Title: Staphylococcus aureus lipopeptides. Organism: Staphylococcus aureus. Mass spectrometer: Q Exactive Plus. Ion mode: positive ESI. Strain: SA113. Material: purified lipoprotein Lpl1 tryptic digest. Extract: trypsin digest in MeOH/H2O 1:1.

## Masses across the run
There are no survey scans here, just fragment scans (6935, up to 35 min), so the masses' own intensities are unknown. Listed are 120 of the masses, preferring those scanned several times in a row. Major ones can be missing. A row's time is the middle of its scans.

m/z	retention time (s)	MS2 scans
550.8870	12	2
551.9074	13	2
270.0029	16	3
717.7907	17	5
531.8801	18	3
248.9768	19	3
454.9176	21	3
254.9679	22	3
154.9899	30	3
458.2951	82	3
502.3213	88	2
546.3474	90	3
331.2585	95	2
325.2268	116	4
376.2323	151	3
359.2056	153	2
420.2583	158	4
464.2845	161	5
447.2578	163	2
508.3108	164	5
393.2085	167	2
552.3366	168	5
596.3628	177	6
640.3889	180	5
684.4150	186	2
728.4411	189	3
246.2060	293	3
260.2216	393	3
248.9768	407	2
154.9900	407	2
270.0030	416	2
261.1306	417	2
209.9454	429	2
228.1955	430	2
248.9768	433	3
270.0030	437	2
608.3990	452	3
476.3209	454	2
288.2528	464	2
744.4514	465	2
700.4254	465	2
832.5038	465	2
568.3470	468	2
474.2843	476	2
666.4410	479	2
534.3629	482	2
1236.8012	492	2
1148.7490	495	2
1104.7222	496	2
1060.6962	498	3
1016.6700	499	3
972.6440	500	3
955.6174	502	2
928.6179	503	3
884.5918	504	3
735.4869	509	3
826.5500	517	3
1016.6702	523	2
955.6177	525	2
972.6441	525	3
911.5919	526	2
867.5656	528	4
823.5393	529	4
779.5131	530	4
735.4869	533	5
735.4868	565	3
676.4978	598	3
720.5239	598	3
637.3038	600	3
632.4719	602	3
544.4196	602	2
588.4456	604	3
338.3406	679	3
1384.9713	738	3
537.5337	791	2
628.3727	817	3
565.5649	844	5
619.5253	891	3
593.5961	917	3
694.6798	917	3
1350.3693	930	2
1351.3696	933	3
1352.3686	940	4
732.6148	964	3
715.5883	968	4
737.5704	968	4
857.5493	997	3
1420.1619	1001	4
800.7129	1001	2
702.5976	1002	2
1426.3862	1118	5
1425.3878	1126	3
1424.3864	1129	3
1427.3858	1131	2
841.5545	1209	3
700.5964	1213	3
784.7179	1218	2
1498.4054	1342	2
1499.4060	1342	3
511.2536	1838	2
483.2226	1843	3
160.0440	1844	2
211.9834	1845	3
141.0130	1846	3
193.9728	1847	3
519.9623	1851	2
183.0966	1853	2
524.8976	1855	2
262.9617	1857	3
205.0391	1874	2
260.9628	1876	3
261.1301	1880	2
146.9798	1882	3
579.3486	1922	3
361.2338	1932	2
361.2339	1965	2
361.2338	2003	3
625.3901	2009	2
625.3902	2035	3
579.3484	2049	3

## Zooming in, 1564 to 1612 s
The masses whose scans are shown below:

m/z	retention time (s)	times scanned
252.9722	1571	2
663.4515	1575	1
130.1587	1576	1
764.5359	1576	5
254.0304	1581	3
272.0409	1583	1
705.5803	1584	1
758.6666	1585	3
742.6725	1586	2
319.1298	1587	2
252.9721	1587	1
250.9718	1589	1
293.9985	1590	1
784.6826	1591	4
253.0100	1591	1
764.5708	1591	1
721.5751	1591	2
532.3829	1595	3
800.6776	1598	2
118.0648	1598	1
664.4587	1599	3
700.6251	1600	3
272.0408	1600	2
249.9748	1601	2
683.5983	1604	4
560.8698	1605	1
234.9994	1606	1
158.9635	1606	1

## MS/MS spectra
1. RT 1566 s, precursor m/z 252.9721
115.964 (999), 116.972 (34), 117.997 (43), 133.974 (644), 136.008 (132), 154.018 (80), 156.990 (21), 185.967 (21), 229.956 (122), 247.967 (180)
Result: Likely inorganic or metal-containing ion.

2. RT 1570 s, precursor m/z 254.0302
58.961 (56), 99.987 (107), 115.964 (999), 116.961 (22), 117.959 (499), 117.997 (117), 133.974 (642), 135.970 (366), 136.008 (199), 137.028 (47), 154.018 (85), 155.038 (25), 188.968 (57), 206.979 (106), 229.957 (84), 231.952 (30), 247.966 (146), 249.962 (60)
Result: Likely inorganic or metal-containing ion.

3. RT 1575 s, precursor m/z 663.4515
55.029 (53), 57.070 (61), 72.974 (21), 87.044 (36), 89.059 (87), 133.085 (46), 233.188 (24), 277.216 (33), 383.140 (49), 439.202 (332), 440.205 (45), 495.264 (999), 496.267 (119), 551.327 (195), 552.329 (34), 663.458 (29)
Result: [M+H]+ of C42H63O4P, probably Tris(2,4-di-tert-butylphenyl)phosphate, CC(C)(C)c1ccc(OP(=O)(Oc2ccc(C(C)(C)C)cc2C(C)(C)C)Oc2ccc(C(C)(C)C)cc2C(C)(C)C)c(C(C)(C)C)c1.
Candidates for C42H63O4P [M+H]+, with the chance of each: Tris(2,4-di-tert-butylphenyl)phosphate, CC(C)(C)c1ccc(OP(=O)(Oc2ccc(C(C)(C)C)cc2C(C)(C)C)Oc2ccc(C(C)(C)C)cc2C(C)(C)C)c(C(C)(C)C)c1 0.81 | not listed 0.19

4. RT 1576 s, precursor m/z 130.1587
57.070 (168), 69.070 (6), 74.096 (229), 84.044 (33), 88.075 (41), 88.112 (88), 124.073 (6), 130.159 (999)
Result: Ion formula C8H20N+; adduct and structure open.

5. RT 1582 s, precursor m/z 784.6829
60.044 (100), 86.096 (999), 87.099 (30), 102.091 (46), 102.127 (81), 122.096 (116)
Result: Fragments with one fitting formula: 122.096 C8H12N+, 102.127 C6H16N+, 86.096 C5H12N+, 60.044 C2H6NO+. Possible markers: 86.096 (leucine or isoleucine immonium).

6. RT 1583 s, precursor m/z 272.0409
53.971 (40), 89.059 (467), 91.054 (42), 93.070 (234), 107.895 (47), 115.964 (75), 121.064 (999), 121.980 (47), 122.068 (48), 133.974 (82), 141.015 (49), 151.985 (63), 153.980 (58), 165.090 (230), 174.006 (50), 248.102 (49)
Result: Fragments with one fitting formula: 121.064 C8H9O+, 93.070 C7H9+, 89.059 C4H9O2+. Possible markers: 89.059 (polyethylene glycol unit).

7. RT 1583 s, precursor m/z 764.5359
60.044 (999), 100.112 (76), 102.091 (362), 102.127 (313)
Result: Fragments with one fitting formula: 102.127 C6H16N+, 102.091 C5H12NO+, 100.112 C6H14N+, 60.044 C2H6NO+.

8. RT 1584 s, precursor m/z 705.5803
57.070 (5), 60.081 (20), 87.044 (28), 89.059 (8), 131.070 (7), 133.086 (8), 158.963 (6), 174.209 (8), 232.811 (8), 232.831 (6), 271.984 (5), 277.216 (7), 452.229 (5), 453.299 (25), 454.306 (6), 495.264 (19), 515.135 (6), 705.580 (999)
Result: Fragments with one fitting formula: 133.086 C6H13O3+, 131.070 C6H11O3+, 89.059 C4H9O2+, 87.044 C4H7O2+, 60.081 C3H10N+. Possible markers: 133.086 (polyethylene glycol unit), 89.059 (polyethylene glycol unit).

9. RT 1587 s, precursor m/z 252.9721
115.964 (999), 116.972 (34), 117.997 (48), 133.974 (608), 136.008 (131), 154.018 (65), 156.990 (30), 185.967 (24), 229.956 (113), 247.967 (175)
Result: Likely inorganic or metal-containing ion.

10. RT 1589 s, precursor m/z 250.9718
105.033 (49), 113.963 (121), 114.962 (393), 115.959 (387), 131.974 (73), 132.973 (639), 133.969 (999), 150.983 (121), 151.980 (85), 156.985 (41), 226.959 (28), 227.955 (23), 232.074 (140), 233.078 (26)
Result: Likely inorganic or metal-containing ion.

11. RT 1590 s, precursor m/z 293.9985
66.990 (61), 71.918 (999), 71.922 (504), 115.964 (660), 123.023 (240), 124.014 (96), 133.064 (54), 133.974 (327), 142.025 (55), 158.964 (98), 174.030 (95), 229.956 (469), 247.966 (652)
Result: Likely inorganic or metal-containing ion.

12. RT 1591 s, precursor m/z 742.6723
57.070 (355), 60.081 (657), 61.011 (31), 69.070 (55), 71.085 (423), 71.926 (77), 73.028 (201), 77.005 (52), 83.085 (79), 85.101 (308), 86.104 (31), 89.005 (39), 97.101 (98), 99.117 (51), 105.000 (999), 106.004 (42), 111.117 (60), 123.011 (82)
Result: Fragments with one fitting formula: 85.101 C6H13+, 73.028 C3H5O2+, 71.085 C5H11+, 60.081 C3H10N+, 57.070 C4H9+.

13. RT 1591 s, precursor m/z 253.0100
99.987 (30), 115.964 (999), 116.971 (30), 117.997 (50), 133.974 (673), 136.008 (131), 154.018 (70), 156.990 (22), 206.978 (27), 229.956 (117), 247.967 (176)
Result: Likely inorganic or metal-containing ion.

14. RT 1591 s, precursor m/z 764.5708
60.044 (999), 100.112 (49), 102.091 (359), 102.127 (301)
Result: Fragments with one fitting formula: 102.127 C6H16N+, 102.091 C5H12NO+, 60.044 C2H6NO+.

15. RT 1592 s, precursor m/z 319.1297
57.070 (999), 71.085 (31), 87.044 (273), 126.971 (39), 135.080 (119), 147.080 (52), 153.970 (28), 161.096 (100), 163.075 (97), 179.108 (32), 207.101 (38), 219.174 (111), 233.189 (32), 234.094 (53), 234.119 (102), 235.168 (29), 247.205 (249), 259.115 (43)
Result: Fragments with one fitting formula: 135.080 C9H11O+, 87.044 C4H7O2+, 57.070 C4H9+. Formula candidates: C14H24O6P+, score 0.43; C15H24ClO5+, score 0.15; C19H20NaO3+, score 0.08.

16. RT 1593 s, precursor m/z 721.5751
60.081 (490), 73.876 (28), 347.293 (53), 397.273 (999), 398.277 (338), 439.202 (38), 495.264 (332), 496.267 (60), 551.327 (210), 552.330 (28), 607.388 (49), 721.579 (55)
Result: Tentative composition C42H82NaO5S+. This ion alone may not settle the call. Much of the strong signal is not assigned to this ion.

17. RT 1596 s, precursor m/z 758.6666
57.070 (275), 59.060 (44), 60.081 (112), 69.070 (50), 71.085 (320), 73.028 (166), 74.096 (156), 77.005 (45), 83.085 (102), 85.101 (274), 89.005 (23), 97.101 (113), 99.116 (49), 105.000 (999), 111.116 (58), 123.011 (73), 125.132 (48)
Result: Fragments with one fitting formula: 85.101 C6H13+, 74.096 C4H12N+, 73.028 C3H5O2+, 71.085 C5H11+, 57.070 C4H9+. Formula candidates: C45H92NO5S+, score 0.50.

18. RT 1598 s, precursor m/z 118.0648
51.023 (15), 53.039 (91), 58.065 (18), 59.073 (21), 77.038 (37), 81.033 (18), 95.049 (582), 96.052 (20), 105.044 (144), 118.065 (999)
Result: Tentative composition C8H8N+.

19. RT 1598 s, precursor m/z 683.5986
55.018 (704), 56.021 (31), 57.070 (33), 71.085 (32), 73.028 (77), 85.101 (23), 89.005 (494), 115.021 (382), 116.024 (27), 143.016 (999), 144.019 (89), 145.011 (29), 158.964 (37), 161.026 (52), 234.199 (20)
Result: Fragments with one fitting formula: 73.028 C3H5O2+, 55.018 C3H3O+. Formula candidates: C42H83O4S+, score 0.13.

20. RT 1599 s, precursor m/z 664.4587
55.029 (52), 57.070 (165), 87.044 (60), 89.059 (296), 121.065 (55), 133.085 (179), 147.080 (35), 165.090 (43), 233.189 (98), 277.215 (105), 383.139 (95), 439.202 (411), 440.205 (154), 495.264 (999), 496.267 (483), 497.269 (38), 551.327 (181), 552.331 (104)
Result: Tentative composition C34H66NO11+. A better scan would help confirm this.

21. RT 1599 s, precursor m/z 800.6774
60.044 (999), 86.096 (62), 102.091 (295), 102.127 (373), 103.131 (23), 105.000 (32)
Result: Fragments with one fitting formula: 102.127 C6H16N+, 102.091 C5H12NO+, 86.096 C5H12N+, 60.044 C2H6NO+.

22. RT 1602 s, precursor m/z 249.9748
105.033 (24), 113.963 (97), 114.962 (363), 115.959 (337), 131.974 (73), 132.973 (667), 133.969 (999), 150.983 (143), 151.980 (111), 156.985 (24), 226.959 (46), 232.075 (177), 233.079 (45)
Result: Likely inorganic or metal-containing ion.

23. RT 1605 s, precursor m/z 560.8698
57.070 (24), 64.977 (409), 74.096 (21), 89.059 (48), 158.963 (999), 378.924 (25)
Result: Likely inorganic or metal-containing ion.

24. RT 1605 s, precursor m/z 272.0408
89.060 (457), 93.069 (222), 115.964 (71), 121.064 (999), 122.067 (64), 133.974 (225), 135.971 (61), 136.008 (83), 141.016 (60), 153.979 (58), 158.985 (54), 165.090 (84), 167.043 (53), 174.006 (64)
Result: Fragments with one fitting formula: 121.064 C8H9O+, 93.069 C7H9+.

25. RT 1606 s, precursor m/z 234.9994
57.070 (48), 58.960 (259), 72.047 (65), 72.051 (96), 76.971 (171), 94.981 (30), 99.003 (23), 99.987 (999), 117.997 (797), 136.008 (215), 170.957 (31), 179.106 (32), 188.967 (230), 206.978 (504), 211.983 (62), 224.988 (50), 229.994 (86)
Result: Likely inorganic or metal-containing ion.

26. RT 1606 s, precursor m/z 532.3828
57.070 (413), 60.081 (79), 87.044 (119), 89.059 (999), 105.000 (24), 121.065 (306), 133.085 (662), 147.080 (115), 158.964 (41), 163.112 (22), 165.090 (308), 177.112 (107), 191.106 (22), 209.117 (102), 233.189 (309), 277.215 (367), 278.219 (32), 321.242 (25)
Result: Fragments: 277.215 C18H29O2+, 57.070 C4H9+. [M+NH4]+ of C28H50O8, probably CC(C)(C)CC(C)(C)c1ccc(OCCOCCOCCOCCOCCOCCOCCO)cc1.
Candidates for C28H50O8 [M+NH4]+, with the chance of each: CC(C)(C)CC(C)(C)c1ccc(OCCOCCOCCOCCOCCOCCOCCO)cc1 0.78 | not listed 0.22

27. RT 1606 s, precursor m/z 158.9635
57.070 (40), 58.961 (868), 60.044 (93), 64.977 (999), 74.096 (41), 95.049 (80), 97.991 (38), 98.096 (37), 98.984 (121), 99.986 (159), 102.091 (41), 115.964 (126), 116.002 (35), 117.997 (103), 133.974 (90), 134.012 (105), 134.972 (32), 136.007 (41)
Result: Unknown.

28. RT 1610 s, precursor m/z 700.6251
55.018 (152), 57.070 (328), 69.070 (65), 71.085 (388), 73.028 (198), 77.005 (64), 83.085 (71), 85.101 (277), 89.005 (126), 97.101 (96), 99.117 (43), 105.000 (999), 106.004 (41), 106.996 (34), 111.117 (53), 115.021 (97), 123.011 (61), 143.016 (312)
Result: Tentative composition C42H86NO4S+.
Candidates for C42H82O4S [M+NH4]+, with the chance of each: octadecyl 3-(3-octadecoxy-3-oxopropyl)sulfanylpropanoate, CCCCCCCCCCCCCCCCCCOC(=O)CCSCCC(=O)OCCCCCCCCCCCCCCCCCC 0.22 | CC(C)CCCCCCCCCCCCCCCOC(=O)CCSCCC(=O)OCCCCCCCCCCCCCCCC(C)C 0.07 | CCCCCCCCC(CCCCCCCC)COC(=O)CCSCCC(=O)OCC(CCCCCCCC)CCCCCCCC 0.05 | CCCCCCCCCCC(CCCCCCCC)COC(=O)CCSCCC(=O)OCC(CCCCCC)CCCCCCCC 0.03 | not listed 0.63

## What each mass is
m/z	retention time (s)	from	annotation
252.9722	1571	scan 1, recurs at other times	probably an inorganic or metal-containing ion (perhaps background, or a peak's tail)
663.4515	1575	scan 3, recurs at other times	likely Tris(2,4-di-tert-butylphenyl)phosphate, C42H63O4P [M+H]+, usually a lab contaminant (perhaps background, or a peak's tail)
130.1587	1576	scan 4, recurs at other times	C8H20N+ (perhaps background, or a peak's tail)
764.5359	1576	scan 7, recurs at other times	no label (perhaps background, or a peak's tail)
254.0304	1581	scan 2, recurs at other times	probably an inorganic or metal-containing ion (perhaps background, or a peak's tail)
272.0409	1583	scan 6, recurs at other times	no label (perhaps background, or a peak's tail)
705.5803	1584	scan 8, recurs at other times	no label (perhaps background, or a peak's tail)
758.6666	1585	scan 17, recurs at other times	no label (perhaps background, or a peak's tail)
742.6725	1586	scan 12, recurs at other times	no label (perhaps background, or a peak's tail)
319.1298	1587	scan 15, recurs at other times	no label (perhaps background, or a peak's tail)
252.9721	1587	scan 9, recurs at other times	probably an inorganic or metal-containing ion (perhaps background, or a peak's tail)
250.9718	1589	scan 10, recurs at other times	probably an inorganic or metal-containing ion (perhaps background, or a peak's tail)
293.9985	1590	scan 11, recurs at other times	probably an inorganic or metal-containing ion (perhaps background, or a peak's tail)
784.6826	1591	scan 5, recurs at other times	no label (perhaps background, or a peak's tail)
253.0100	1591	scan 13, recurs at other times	probably an inorganic or metal-containing ion (perhaps background, or a peak's tail)
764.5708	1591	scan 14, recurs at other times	no label (perhaps background, or a peak's tail)
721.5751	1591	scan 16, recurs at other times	tentatively C42H82NaO5S+ (the spectrum may be mixed) (perhaps background, or a peak's tail)
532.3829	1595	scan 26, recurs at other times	likely CC(C)(C)CC(C)(C)c1ccc(OCCOCCOCCOCCOCCOCCOCCO)cc1, C28H50O8 [M+NH4]+, usually a lab contaminant (perhaps background, or a peak's tail)
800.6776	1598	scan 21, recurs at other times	no label (perhaps background, or a peak's tail)
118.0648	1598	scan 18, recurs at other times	tentatively C8H8N+ (perhaps background, or a peak's tail)
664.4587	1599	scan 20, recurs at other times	tentatively C34H66NO11+ (perhaps background, or a peak's tail)
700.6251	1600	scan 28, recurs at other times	tentatively C42H86NO4S+ (perhaps background, or a peak's tail)
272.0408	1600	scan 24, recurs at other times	no label (perhaps background, or a peak's tail)
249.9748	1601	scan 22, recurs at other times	probably an inorganic or metal-containing ion (perhaps background, or a peak's tail)
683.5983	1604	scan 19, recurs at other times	no label (perhaps background, or a peak's tail)
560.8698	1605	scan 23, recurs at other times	probably an inorganic or metal-containing ion (perhaps background, or a peak's tail)
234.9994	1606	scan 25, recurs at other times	probably an inorganic or metal-containing ion (perhaps background, or a peak's tail)
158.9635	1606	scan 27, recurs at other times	no label (perhaps background, or a peak's tail)